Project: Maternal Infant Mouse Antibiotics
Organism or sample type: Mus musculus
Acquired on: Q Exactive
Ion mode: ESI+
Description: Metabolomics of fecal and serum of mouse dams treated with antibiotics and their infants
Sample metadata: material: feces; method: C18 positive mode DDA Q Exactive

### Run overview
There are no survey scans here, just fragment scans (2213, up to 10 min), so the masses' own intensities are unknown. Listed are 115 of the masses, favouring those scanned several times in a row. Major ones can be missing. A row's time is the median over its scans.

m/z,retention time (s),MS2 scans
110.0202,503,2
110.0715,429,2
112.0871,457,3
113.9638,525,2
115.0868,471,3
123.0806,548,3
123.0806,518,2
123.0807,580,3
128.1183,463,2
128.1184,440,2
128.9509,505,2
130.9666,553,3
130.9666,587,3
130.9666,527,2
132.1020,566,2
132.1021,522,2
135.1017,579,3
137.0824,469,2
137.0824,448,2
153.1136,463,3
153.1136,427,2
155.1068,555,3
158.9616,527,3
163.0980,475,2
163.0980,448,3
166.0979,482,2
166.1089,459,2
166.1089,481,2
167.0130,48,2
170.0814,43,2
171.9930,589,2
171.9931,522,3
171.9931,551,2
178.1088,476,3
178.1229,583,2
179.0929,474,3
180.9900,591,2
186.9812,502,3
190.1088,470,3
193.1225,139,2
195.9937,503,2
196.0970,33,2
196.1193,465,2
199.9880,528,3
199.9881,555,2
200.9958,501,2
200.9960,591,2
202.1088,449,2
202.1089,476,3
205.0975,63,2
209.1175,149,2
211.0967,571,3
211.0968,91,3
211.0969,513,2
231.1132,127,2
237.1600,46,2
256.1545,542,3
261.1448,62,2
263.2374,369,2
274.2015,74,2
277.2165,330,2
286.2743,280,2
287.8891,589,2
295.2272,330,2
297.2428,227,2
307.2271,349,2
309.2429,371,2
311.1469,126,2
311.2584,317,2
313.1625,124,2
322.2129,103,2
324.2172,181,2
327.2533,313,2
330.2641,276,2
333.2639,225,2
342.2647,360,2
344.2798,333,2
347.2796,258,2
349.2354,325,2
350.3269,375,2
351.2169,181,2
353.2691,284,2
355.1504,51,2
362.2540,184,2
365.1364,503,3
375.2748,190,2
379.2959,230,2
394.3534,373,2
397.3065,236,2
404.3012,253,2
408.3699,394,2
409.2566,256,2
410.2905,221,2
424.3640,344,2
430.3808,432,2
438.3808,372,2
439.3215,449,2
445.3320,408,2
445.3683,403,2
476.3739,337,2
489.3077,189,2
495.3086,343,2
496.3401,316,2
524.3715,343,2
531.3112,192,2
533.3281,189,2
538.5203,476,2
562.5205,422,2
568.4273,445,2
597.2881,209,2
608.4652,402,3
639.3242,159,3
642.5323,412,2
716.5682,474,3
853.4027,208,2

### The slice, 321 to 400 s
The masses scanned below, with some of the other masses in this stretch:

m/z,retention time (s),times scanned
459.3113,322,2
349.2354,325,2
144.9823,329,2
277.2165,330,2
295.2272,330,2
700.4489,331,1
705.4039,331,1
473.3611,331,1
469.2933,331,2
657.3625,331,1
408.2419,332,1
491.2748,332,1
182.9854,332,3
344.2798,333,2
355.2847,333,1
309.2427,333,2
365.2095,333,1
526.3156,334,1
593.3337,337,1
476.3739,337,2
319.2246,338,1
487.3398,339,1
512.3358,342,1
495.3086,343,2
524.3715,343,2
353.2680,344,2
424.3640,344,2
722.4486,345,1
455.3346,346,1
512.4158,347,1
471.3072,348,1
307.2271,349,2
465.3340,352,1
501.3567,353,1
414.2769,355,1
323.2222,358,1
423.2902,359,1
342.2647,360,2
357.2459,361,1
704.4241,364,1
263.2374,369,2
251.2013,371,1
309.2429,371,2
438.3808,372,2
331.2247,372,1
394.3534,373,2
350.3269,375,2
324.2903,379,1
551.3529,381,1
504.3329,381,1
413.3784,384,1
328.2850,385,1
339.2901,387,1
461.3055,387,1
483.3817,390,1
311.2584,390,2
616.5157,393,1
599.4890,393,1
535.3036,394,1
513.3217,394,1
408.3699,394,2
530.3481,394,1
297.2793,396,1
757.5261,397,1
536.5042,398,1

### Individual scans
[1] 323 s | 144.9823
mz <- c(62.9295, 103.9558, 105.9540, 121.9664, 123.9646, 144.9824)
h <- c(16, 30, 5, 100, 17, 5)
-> Likely inorganic or metal-containing ion. Confidence 0.80.

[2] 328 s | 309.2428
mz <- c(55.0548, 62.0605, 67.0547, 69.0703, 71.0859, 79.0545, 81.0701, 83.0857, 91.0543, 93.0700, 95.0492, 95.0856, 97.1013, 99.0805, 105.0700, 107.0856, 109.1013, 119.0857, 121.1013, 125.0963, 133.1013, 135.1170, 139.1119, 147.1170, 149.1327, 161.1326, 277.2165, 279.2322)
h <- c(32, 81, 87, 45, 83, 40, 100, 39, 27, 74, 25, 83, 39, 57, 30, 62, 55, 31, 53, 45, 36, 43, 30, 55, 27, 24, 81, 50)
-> Tentatively the lipid FA 18:3;O methyl ester (C19H32O3, [M+H]+). Confidence 0.63.
Peak formulas, by exact mass: m/z 55.0548 C4H7+ | m/z 67.0547 C5H7+ | m/z 69.0703 C5H9+ | m/z 71.0859 C5H11+ | m/z 79.0545 C6H7+ | m/z 81.0701 C6H9+ | m/z 83.0857 C6H11+ | m/z 91.0543 C7H7+ | m/z 93.0700 C7H9+ | m/z 95.0492 C6H7O+ | m/z 95.0856 C7H11+ | m/z 97.1013 C7H13+ | m/z 99.0805 C6H11O+ | m/z 105.0700 C8H9+ | m/z 107.0856 C8H11+ | m/z 109.1013 C8H13+ | m/z 119.0857 C9H11+ | m/z 125.0963 C8H13O+ | m/z 133.1013 C10H13+ | m/z 135.1170 C10H15+ | m/z 139.1119 C9H15O+ | m/z 147.1170 C11H15+ | m/z 149.1327 C11H17+ | m/z 161.1326 C12H17+ | m/z 277.2165 C18H29O2+ | m/z 279.2322 C18H31O2+

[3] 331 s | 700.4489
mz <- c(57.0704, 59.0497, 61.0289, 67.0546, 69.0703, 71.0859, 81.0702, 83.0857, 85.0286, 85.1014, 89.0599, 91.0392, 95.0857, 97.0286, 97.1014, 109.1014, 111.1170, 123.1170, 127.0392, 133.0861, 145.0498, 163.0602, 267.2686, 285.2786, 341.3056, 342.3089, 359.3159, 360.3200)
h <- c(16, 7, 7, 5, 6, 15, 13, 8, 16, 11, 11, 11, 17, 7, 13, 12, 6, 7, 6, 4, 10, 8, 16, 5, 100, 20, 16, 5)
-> Tentative composition C33H66NO14+.
Peak formulas, by exact mass: m/z 57.0704 C4H9+ | m/z 59.0497 C3H7O+ | m/z 61.0289 C2H5O2+ | m/z 67.0546 C5H7+ | m/z 69.0703 C5H9+ | m/z 71.0859 C5H11+ | m/z 81.0702 C6H9+ | m/z 83.0857 C6H11+ | m/z 85.0286 C4H5O2+ | m/z 85.1014 C6H13+ | m/z 89.0599 C4H9O2+ | m/z 91.0392 C3H7O3+ | m/z 95.0857 C7H11+ | m/z 97.0286 C5H5O2+ | m/z 97.1014 C7H13+ | m/z 109.1014 C8H13+ | m/z 111.1170 C8H15+ | m/z 123.1170 C9H15+ | m/z 127.0392 C6H7O3+ | m/z 133.0861 C6H13O3+ | m/z 145.0498 C6H9O4+ | m/z 163.0602 C6H11O5+ | m/z 267.2686 C18H35O+ | m/z 285.2786 C18H37O2+ | m/z 341.3056 C21H41O3+ | m/z 359.3159 C21H43O4+

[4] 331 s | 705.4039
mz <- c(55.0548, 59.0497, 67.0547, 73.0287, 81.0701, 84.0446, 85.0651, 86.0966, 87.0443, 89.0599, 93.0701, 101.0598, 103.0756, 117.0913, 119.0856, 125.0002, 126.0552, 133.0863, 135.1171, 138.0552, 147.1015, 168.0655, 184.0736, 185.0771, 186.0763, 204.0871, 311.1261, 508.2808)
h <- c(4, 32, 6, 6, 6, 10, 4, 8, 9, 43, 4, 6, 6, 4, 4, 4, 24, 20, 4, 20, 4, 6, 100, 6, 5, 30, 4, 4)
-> Low-mass fragments fit 168.0655 C8H10NO3+, 138.0552 C7H8NO2+, 133.0863 C6H13O3+, 126.0552 C6H8NO2+, 103.0756 C5H11O2+, 101.0598 C5H9O2+, 89.0599 C4H9O2+, 87.0443 C4H7O2+, 86.0966 C5H12N+, 84.0446 C4H6NO+, 81.0701 C6H9+, 73.0287 C3H5O2+, 67.0547 C5H7+, 59.0497 C3H7O+. Commonly read as 133.0863 (polyethylene glycol unit), 89.0599 (polyethylene glycol unit), though other structures fit.

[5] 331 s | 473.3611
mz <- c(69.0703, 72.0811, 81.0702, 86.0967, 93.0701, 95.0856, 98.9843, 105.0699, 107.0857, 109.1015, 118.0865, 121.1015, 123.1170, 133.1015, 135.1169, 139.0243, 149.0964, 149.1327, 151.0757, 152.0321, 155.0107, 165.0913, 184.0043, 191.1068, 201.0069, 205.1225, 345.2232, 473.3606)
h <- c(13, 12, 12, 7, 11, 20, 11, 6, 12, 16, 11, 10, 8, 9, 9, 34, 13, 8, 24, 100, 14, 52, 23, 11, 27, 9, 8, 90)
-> Low-mass fragments fit 165.0913 C10H13O2+, 151.0757 C9H11O2+, 149.1327 C11H17+, 149.0964 C10H13O+, 135.1169 C10H15+, 133.1015 C10H13+, 123.1170 C9H15+, 118.0865 C5H12NO2+, 109.1015 C8H13+, 107.0857 C8H11+, 105.0699 C8H9+, 95.0856 C7H11+, 93.0701 C7H9+, 86.0967 C5H12N+, 81.0702 C6H9+, 72.0811 C4H10N+, 69.0703 C5H9+.

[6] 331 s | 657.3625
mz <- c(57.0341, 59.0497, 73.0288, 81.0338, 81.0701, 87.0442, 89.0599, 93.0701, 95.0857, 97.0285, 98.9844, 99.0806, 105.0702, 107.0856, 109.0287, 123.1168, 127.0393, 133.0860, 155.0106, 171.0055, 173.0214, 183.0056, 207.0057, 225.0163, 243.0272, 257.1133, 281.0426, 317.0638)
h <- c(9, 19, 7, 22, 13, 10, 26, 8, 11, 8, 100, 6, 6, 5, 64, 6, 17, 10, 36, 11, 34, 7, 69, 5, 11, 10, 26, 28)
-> Low-mass fragments fit 133.0860 C6H13O3+, 127.0393 C6H7O3+, 123.1168 C9H15+, 109.0287 C6H5O2+, 107.0856 C8H11+, 105.0702 C8H9+, 99.0806 C6H11O+, 97.0285 C5H5O2+, 95.0857 C7H11+, 93.0701 C7H9+, 89.0599 C4H9O2+, 87.0442 C4H7O2+, 81.0701 C6H9+, 81.0338 C5H5O+, 73.0288 C3H5O2+, 59.0497 C3H7O+. Commonly read as 89.0599 (polyethylene glycol unit), though other structures fit. Ranked ion formulas (unconfirmed): C30H58O13P+ 0.17.

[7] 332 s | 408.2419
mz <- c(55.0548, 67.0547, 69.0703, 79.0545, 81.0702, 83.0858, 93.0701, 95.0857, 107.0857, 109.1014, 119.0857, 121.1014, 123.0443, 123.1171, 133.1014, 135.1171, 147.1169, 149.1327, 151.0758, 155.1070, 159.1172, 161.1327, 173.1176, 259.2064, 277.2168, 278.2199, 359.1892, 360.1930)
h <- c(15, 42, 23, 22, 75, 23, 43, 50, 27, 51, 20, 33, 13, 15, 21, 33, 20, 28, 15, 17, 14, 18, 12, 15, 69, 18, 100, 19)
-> Likely formula C19H34O6S ([M+NH4]+, ion C19H38NO6S+). Confidence 0.78.
Peak formulas, by exact mass: m/z 55.0548 C4H7+ | m/z 67.0547 C5H7+ | m/z 69.0703 C5H9+ | m/z 79.0545 C6H7+ | m/z 81.0702 C6H9+ | m/z 83.0858 C6H11+ | m/z 93.0701 C7H9+ | m/z 95.0857 C7H11+ | m/z 107.0857 C8H11+ | m/z 109.1014 C8H13+ | m/z 119.0857 C9H11+ | m/z 123.0443 C7H7O2+ | m/z 123.1171 C9H15+ | m/z 133.1014 C10H13+ | m/z 135.1171 C10H15+ | m/z 147.1169 C11H15+ | m/z 149.1327 C11H17+ | m/z 151.0758 C9H11O2+ | m/z 155.1070 C9H15O2+ | m/z 159.1172 C12H15+ | m/z 161.1327 C12H17+ | m/z 173.1176 C9H17O3+ | m/z 259.2064 C18H27O+ | m/z 277.2168 C18H29O2+ | m/z 359.1892 C18H31O5S+

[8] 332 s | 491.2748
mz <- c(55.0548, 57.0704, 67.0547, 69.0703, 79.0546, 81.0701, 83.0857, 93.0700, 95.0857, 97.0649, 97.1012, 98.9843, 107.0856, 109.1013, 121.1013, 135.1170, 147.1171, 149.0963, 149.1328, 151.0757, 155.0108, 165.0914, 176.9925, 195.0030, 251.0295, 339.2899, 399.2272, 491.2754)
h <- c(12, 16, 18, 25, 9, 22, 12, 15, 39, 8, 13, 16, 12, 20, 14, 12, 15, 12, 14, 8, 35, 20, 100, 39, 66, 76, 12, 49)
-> Tentatively the lipid LPG O-16:1 (C22H45O8P, [M+Na]+). Confidence 0.66.
Peak formulas, by exact mass: m/z 55.0548 C4H7+ | m/z 57.0704 C4H9+ | m/z 67.0547 C5H7+ | m/z 69.0703 C5H9+ | m/z 79.0546 C6H7+ | m/z 81.0701 C6H9+ | m/z 83.0857 C6H11+ | m/z 93.0700 C7H9+ | m/z 95.0857 C7H11+ | m/z 97.0649 C6H9O+ | m/z 97.1012 C7H13+ | m/z 107.0856 C8H11+ | m/z 109.1013 C8H13+ | m/z 135.1170 C10H15+ | m/z 147.1171 C11H15+ | m/z 149.0963 C10H13O+ | m/z 149.1328 C11H17+ | m/z 151.0757 C9H11O2+ | m/z 165.0914 C10H13O2+ | m/z 176.9925 C3H7NaO5P+ | m/z 195.0030 C3H9NaO6P+ | m/z 251.0295 C6H13NaO7P+ | m/z 339.2899 C21H39O3+ | m/z 399.2272 C19H37NaO5P+ | m/z 491.2754 C22H45NaO8P+ (precursor)

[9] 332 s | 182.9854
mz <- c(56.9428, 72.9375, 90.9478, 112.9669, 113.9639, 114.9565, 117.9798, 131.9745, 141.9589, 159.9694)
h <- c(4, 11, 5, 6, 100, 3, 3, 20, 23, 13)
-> Likely inorganic or metal-containing ion. Confidence 0.80.

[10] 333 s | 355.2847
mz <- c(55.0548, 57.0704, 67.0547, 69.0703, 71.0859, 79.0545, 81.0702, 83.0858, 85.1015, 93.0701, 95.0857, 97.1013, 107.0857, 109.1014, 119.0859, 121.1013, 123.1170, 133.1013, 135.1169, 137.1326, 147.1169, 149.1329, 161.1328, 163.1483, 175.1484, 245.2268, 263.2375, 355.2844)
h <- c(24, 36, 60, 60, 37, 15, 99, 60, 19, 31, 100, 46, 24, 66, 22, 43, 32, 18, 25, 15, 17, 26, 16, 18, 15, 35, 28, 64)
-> Likely formula C21H38O4 ([M+H]+, ion C21H39O4+). Confidence 0.96.
Peak formulas, by exact mass: m/z 55.0548 C4H7+ | m/z 57.0704 C4H9+ | m/z 67.0547 C5H7+ | m/z 69.0703 C5H9+ | m/z 71.0859 C5H11+ | m/z 79.0545 C6H7+ | m/z 81.0702 C6H9+ | m/z 83.0858 C6H11+ | m/z 85.1015 C6H13+ | m/z 93.0701 C7H9+ | m/z 95.0857 C7H11+ | m/z 97.1013 C7H13+ | m/z 107.0857 C8H11+ | m/z 109.1014 C8H13+ | m/z 119.0859 C9H11+ | m/z 123.1170 C9H15+ | m/z 133.1013 C10H13+ | m/z 135.1169 C10H15+ | m/z 137.1326 C10H17+ | m/z 147.1169 C11H15+ | m/z 149.1329 C11H17+ | m/z 161.1328 C12H17+ | m/z 163.1483 C12H19+ | m/z 175.1484 C13H19+ | m/z 245.2268 C18H29+ | m/z 263.2375 C18H31O+ | m/z 355.2844 C21H39O4+ (precursor)

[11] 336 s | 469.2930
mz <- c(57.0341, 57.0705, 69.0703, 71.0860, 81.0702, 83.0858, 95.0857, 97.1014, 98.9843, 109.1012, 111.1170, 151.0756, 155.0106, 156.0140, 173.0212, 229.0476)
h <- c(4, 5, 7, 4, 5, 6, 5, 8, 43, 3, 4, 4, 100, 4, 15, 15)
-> Comes out with scan 8, and together they fit one molecule, C22H45O8P, as [M+Na]+ there and [M+H]+ here. [M+H]+ of LPG O-16:1, C22H45O8P. Confidence 0.92.
Peak formulas, by exact mass: m/z 57.0341 C3H5O+ | m/z 57.0705 C4H9+ | m/z 69.0703 C5H9+ | m/z 81.0702 C6H9+ | m/z 83.0858 C6H11+ | m/z 95.0857 C7H11+ | m/z 97.1014 C7H13+ | m/z 98.9843 H4O4P+ | m/z 155.0106 C3H8O5P+ | m/z 173.0212 C3H10O6P+ | m/z 229.0476 C6H14O7P+

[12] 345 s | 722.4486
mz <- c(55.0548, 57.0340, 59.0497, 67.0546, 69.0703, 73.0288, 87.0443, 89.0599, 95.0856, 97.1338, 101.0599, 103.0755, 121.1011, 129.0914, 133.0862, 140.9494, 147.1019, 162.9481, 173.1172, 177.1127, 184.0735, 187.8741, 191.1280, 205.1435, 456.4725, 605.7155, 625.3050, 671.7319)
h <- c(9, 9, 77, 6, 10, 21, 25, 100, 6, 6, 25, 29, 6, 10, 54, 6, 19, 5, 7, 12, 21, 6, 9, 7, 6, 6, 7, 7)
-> Ranked ion formulas (unconfirmed): C39H64NO11+ 0.66. Assuming C39H64NO11+: assigned ions: 205.1435 C10H21O4+, 191.1280 C9H19O4+, 173.1172 C9H17O3+, 147.1019 C7H15O3+, 129.0914 C7H13O2+, 103.0755 C5H11O2+, 101.0599 C5H9O2+, 95.0856 C7H11+, 87.0443 C4H7O2+, 73.0288 C3H5O2+, 69.0703 C5H9+, 67.0546 C5H7+, 59.0497 C3H7O+, 57.0340 C3H5O+, 55.0548 C4H7+.

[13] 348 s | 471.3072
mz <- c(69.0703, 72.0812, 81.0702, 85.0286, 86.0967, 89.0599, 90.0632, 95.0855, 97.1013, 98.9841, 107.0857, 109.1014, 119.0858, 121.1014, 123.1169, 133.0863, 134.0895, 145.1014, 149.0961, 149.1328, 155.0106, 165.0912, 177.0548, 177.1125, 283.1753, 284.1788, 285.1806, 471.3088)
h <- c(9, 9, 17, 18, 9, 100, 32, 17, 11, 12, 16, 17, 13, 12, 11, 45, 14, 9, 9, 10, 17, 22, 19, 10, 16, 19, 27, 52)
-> Low-mass fragments fit 165.0912 C10H13O2+, 149.1328 C11H17+, 149.0961 C10H13O+, 145.1014 C11H13+, 133.0863 C6H13O3+, 123.1169 C9H15+, 119.0858 C9H11+, 109.1014 C8H13+, 107.0857 C8H11+, 97.1013 C7H13+, 95.0855 C7H11+, 89.0599 C4H9O2+, 86.0967 C5H12N+, 85.0286 C4H5O2+, 81.0702 C6H9+, 72.0812 C4H10N+, 69.0703 C5H9+. Commonly read as 133.0863 (polyethylene glycol unit), 89.0599 (polyethylene glycol unit), though other structures fit.

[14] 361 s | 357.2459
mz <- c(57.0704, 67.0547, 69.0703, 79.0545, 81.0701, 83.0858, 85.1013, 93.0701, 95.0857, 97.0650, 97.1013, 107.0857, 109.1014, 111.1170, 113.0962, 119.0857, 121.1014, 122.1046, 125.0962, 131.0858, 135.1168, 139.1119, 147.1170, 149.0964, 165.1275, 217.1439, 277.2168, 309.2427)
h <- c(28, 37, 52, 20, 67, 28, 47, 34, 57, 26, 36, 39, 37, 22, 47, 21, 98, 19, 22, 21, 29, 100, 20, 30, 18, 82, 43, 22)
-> Neutral losses: CH4S to 309.2427. Low-mass fragments fit 165.1275 C11H17O+, 149.0964 C10H13O+, 147.1170 C11H15+, 139.1119 C9H15O+, 135.1168 C10H15+, 131.0858 C10H11+, 125.0962 C8H13O+, 119.0857 C9H11+, 113.0962 C7H13O+, 111.1170 C8H15+, 109.1014 C8H13+, 107.0857 C8H11+, 97.1013 C7H13+, 97.0650 C6H9O+, 95.0857 C7H11+, 93.0701 C7H9+, 85.1013 C6H13+, 83.0858 C6H11+, 81.0701 C6H9+, 79.0545 C6H7+, 69.0703 C5H9+, 67.0547 C5H7+, 57.0704 C4H9+.

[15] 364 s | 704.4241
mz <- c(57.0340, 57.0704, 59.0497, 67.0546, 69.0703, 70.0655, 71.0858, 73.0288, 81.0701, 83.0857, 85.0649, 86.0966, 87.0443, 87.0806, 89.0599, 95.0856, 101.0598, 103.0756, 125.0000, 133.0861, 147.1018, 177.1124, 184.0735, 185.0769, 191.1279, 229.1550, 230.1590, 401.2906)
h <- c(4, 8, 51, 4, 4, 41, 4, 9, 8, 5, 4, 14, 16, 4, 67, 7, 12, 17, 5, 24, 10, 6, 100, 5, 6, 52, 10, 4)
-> Low-mass fragments fit 147.1018 C7H15O3+, 133.0861 C6H13O3+, 103.0756 C5H11O2+, 101.0598 C5H9O2+, 95.0856 C7H11+, 89.0599 C4H9O2+, 87.0443 C4H7O2+, 86.0966 C5H12N+, 81.0701 C6H9+, 73.0288 C3H5O2+, 70.0655 C4H8N+, 59.0497 C3H7O+, 57.0704 C4H9+. Commonly read as 133.0861 (polyethylene glycol unit), 89.0599 (polyethylene glycol unit), 70.0655 (proline immonium), though other structures fit.

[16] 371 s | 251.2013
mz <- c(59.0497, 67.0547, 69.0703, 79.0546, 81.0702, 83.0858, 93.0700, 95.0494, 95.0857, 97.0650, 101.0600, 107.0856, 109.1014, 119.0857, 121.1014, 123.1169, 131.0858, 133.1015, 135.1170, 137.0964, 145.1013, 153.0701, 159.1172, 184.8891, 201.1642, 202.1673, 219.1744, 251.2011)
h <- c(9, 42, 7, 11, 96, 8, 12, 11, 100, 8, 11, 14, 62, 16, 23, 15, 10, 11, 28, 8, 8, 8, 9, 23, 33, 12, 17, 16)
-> Tentatively the lipid FA 15:3 methyl ester (C16H26O2, [M+H]+). Confidence 0.58.
Peak formulas, by exact mass: m/z 59.0497 C3H7O+ | m/z 67.0547 C5H7+ | m/z 69.0703 C5H9+ | m/z 79.0546 C6H7+ | m/z 81.0702 C6H9+ | m/z 83.0858 C6H11+ | m/z 93.0700 C7H9+ | m/z 95.0494 C6H7O+ | m/z 95.0857 C7H11+ | m/z 97.0650 C6H9O+ | m/z 101.0600 C5H9O2+ | m/z 107.0856 C8H11+ | m/z 109.1014 C8H13+ | m/z 119.0857 C9H11+ | m/z 123.1169 C9H15+ | m/z 131.0858 C10H11+ | m/z 133.1015 C10H13+ | m/z 135.1170 C10H15+ | m/z 137.0964 C9H13O+ | m/z 201.1642 C15H21+ | m/z 219.1744 C15H23O+ | m/z 251.2011 C16H27O2+ (precursor)

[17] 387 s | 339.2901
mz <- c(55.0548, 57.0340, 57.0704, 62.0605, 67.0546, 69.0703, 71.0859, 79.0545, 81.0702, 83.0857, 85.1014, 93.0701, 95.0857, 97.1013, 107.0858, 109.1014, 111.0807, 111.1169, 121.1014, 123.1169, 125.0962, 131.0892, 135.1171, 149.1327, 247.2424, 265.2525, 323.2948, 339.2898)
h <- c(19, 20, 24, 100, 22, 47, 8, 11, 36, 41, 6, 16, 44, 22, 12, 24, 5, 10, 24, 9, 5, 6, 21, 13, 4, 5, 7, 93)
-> The ion is C21H39O3+. Confidence 1.00.
Peak formulas, by exact mass: m/z 55.0548 C4H7+ | m/z 57.0340 C3H5O+ | m/z 57.0704 C4H9+ | m/z 67.0546 C5H7+ | m/z 69.0703 C5H9+ | m/z 71.0859 C5H11+ | m/z 79.0545 C6H7+ | m/z 81.0702 C6H9+ | m/z 83.0857 C6H11+ | m/z 85.1014 C6H13+ | m/z 93.0701 C7H9+ | m/z 95.0857 C7H11+ | m/z 97.1013 C7H13+ | m/z 107.0858 C8H11+ | m/z 109.1014 C8H13+ | m/z 111.0807 C7H11O+ | m/z 111.1169 C8H15+ | m/z 123.1169 C9H15+ | m/z 125.0962 C8H13O+ | m/z 135.1171 C10H15+ | m/z 149.1327 C11H17+ | m/z 247.2424 C18H31+ | m/z 265.2525 C18H33O+ | m/z 339.2898 C21H39O3+ (precursor)

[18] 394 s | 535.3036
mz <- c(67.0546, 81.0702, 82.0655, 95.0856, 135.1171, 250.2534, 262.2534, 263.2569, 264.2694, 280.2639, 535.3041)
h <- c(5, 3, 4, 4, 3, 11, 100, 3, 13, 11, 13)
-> Tentative composition C31H44NaO6+. Another ion of the same compound would help confirm this. Some main peaks are unassigned, so the spectrum may be mixed.

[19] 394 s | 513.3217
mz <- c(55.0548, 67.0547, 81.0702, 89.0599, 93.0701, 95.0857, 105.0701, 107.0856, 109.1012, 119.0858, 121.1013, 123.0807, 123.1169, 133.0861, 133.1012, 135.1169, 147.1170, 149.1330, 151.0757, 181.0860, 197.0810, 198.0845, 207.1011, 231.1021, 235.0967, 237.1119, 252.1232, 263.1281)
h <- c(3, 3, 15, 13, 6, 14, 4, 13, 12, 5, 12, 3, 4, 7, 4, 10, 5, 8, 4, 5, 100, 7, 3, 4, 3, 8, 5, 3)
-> Tentative composition C31H45O6+. Confidence 0.78.
Peak formulas, by exact mass: m/z 81.0702 C6H9+ | m/z 93.0701 C7H9+ | m/z 95.0857 C7H11+ | m/z 105.0701 C8H9+ | m/z 107.0856 C8H11+ | m/z 109.1012 C8H13+ | m/z 119.0858 C9H11+ | m/z 123.1169 C9H15+ | m/z 133.1012 C10H13+ | m/z 135.1169 C10H15+ | m/z 147.1170 C11H15+ | m/z 149.1330 C11H17+ | m/z 151.0757 C9H11O2+ | m/z 181.0860 C10H13O3+ | m/z 197.0810 C10H13O4+ | m/z 231.1021 C14H15O3+ | m/z 237.1119 C13H17O4+

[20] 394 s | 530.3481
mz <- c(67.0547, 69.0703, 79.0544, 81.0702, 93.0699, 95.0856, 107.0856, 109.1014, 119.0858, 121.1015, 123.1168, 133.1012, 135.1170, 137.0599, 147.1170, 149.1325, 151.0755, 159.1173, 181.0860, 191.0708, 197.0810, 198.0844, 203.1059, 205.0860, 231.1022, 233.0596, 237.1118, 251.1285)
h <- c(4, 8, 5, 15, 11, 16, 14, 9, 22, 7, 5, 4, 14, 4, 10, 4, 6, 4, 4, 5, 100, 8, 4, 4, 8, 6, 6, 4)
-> Tentative composition C31H48NO6+. Confidence 0.70.
Peak formulas, by exact mass: m/z 69.0703 C5H9+ | m/z 79.0544 C6H7+ | m/z 81.0702 C6H9+ | m/z 93.0699 C7H9+ | m/z 95.0856 C7H11+ | m/z 107.0856 C8H11+ | m/z 109.1014 C8H13+ | m/z 119.0858 C9H11+ | m/z 123.1168 C9H15+ | m/z 133.1012 C10H13+ | m/z 135.1170 C10H15+ | m/z 147.1170 C11H15+ | m/z 149.1325 C11H17+ | m/z 151.0755 C9H11O2+ | m/z 159.1173 C12H15+ | m/z 191.0708 C11H11O3+ | m/z 197.0810 C10H13O4+ | m/z 231.1022 C14H15O3+ | m/z 233.0596 C16H9O2+ | m/z 237.1118 C13H17O4+ | m/z 251.1285 C14H19O4+

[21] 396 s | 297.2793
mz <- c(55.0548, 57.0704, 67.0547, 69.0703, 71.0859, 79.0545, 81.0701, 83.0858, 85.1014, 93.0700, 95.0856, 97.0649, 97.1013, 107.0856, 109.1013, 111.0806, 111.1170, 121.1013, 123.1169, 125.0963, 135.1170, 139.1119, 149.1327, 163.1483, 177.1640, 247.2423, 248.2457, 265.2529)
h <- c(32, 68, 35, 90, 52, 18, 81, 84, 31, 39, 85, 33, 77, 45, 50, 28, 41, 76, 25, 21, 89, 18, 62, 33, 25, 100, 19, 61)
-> The ion is C19H37O2+. Confidence 1.00. Class: Fatty Acyls.
Peak formulas, by exact mass: m/z 55.0548 C4H7+ | m/z 57.0704 C4H9+ | m/z 67.0547 C5H7+ | m/z 69.0703 C5H9+ | m/z 71.0859 C5H11+ | m/z 79.0545 C6H7+ | m/z 81.0701 C6H9+ | m/z 83.0858 C6H11+ | m/z 85.1014 C6H13+ | m/z 93.0700 C7H9+ | m/z 95.0856 C7H11+ | m/z 97.0649 C6H9O+ | m/z 97.1013 C7H13+ | m/z 107.0856 C8H11+ | m/z 109.1013 C8H13+ | m/z 111.0806 C7H11O+ | m/z 111.1170 C8H15+ | m/z 123.1169 C9H15+ | m/z 125.0963 C8H13O+ | m/z 135.1170 C10H15+ | m/z 139.1119 C9H15O+ | m/z 149.1327 C11H17+ | m/z 163.1483 C12H19+ | m/z 247.2423 C18H31+ | m/z 265.2529 C18H33O+

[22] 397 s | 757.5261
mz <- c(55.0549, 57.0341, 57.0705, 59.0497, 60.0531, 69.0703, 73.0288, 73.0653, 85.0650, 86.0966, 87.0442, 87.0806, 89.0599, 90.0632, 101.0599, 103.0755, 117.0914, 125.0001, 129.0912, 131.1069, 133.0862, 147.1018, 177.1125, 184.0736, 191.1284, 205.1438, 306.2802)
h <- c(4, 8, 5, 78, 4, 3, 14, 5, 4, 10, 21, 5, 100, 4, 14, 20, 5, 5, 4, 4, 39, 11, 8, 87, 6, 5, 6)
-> Low-mass fragments fit 147.1018 C7H15O3+, 133.0862 C6H13O3+, 103.0755 C5H11O2+, 101.0599 C5H9O2+, 89.0599 C4H9O2+, 87.0806 C5H11O+, 87.0442 C4H7O2+, 86.0966 C5H12N+, 73.0288 C3H5O2+, 59.0497 C3H7O+. Commonly read as 133.0862 (polyethylene glycol unit), 89.0599 (polyethylene glycol unit), though other structures fit.

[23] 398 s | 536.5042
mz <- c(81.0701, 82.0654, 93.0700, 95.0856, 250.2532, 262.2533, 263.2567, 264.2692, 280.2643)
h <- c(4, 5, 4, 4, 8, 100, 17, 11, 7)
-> Likely formula C34H65NO3 ([M+H]+, ion C34H66NO3+). Confidence 0.97. Class: Sphingolipids.
Peak formulas, by exact mass: m/z 81.0701 C6H9+ | m/z 82.0654 C5H8N+ | m/z 250.2532 C17H32N+ | m/z 262.2533 C18H32N+ | m/z 264.2692 C18H34N+ | m/z 280.2643 C18H34NO+

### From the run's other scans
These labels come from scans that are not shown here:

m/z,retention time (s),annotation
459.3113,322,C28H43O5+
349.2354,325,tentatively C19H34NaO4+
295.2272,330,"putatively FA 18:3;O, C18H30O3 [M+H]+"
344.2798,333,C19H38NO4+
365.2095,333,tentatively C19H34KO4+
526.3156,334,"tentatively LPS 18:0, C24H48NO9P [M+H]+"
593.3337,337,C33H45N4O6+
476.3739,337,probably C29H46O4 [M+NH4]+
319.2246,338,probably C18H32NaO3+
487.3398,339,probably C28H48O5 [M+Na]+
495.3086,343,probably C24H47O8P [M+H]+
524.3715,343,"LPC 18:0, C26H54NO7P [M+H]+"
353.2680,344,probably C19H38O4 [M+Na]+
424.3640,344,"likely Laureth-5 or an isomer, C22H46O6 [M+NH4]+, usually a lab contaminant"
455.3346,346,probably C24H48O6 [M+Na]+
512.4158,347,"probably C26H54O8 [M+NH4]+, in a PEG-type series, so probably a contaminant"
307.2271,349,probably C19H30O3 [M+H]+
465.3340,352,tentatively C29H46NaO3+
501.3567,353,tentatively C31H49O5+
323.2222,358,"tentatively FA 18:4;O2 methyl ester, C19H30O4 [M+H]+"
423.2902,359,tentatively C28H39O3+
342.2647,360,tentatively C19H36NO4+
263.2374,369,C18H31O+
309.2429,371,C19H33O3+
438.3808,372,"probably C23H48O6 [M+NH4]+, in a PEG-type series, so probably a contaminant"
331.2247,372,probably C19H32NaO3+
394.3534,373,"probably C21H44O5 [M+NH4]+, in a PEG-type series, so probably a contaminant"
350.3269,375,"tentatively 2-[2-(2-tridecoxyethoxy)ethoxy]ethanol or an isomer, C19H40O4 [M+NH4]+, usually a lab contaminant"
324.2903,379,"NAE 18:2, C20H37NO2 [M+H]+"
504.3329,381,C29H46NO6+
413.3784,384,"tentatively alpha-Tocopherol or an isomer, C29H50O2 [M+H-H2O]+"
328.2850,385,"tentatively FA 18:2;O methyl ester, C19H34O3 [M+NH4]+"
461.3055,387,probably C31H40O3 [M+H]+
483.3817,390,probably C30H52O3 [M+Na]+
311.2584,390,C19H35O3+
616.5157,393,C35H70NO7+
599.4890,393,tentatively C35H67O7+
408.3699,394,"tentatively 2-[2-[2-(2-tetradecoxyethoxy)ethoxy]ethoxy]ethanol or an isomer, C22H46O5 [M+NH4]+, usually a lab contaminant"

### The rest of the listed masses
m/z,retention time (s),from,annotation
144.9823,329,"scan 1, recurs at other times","probably an inorganic or metal-containing ion (perhaps background, or a peak's tail)"
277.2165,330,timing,probably [M+H-H2O]+ of the molecule that gives 295.2272 (putatively FA 18:3;O)
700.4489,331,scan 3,tentatively C33H66NO14+
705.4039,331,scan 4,not assigned
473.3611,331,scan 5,not assigned
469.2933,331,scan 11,"LPG O-16:1, C22H45O8P [M+H]+"
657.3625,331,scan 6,not assigned
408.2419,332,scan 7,probably C19H34O6S [M+NH4]+
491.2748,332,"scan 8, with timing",probably [M+Na]+ of the molecule that gives 469.2933 (LPG O-16:1)
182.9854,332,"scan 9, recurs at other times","probably an inorganic or metal-containing ion (perhaps background, or a peak's tail)"
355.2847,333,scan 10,probably C21H38O4 [M+H]+
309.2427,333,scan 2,"tentatively FA 18:3;O methyl ester, C19H32O3 [M+H]+"
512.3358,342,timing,probably [M+NH4]+ of the molecule that gives 495.3086 (C24H47O8P)
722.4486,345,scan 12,not assigned
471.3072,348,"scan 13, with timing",probably [M+K]+ of the molecule that gives 455.3346 (C24H48O6)
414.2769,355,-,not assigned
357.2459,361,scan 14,not assigned
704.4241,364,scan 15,not assigned
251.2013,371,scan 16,"tentatively FA 15:3 methyl ester, C16H26O2 [M+H]+"
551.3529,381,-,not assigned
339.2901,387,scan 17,C21H39O3+
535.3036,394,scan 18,tentatively C31H44NaO6+ (the spectrum may be mixed)
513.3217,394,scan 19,tentatively C31H45O6+
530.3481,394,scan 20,tentatively C31H48NO6+
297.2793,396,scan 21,C19H37O2+
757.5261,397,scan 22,not assigned
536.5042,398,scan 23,probably C34H65NO3 [M+H]+

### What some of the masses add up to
- At 330 s, 2 masses probably come from one molecule, putatively FA 18:3;O (C18H30O3): 295.2272 [M+H]+ and 277.2165 [M+H-H2O]+.
- At 331 s, 2 masses probably come from one molecule, LPG O-16:1 (C22H45O8P): 469.2933 [M+H]+ and 491.2748 [M+Na]+.
- At 343 s, 2 masses probably come from one molecule, C24H47O8P: 495.3086 [M+H]+ and 512.3358 [M+NH4]+.
- At 346 s, 2 masses probably come from one molecule, C24H48O6: 455.3346 [M+Na]+ and 471.3072 [M+K]+.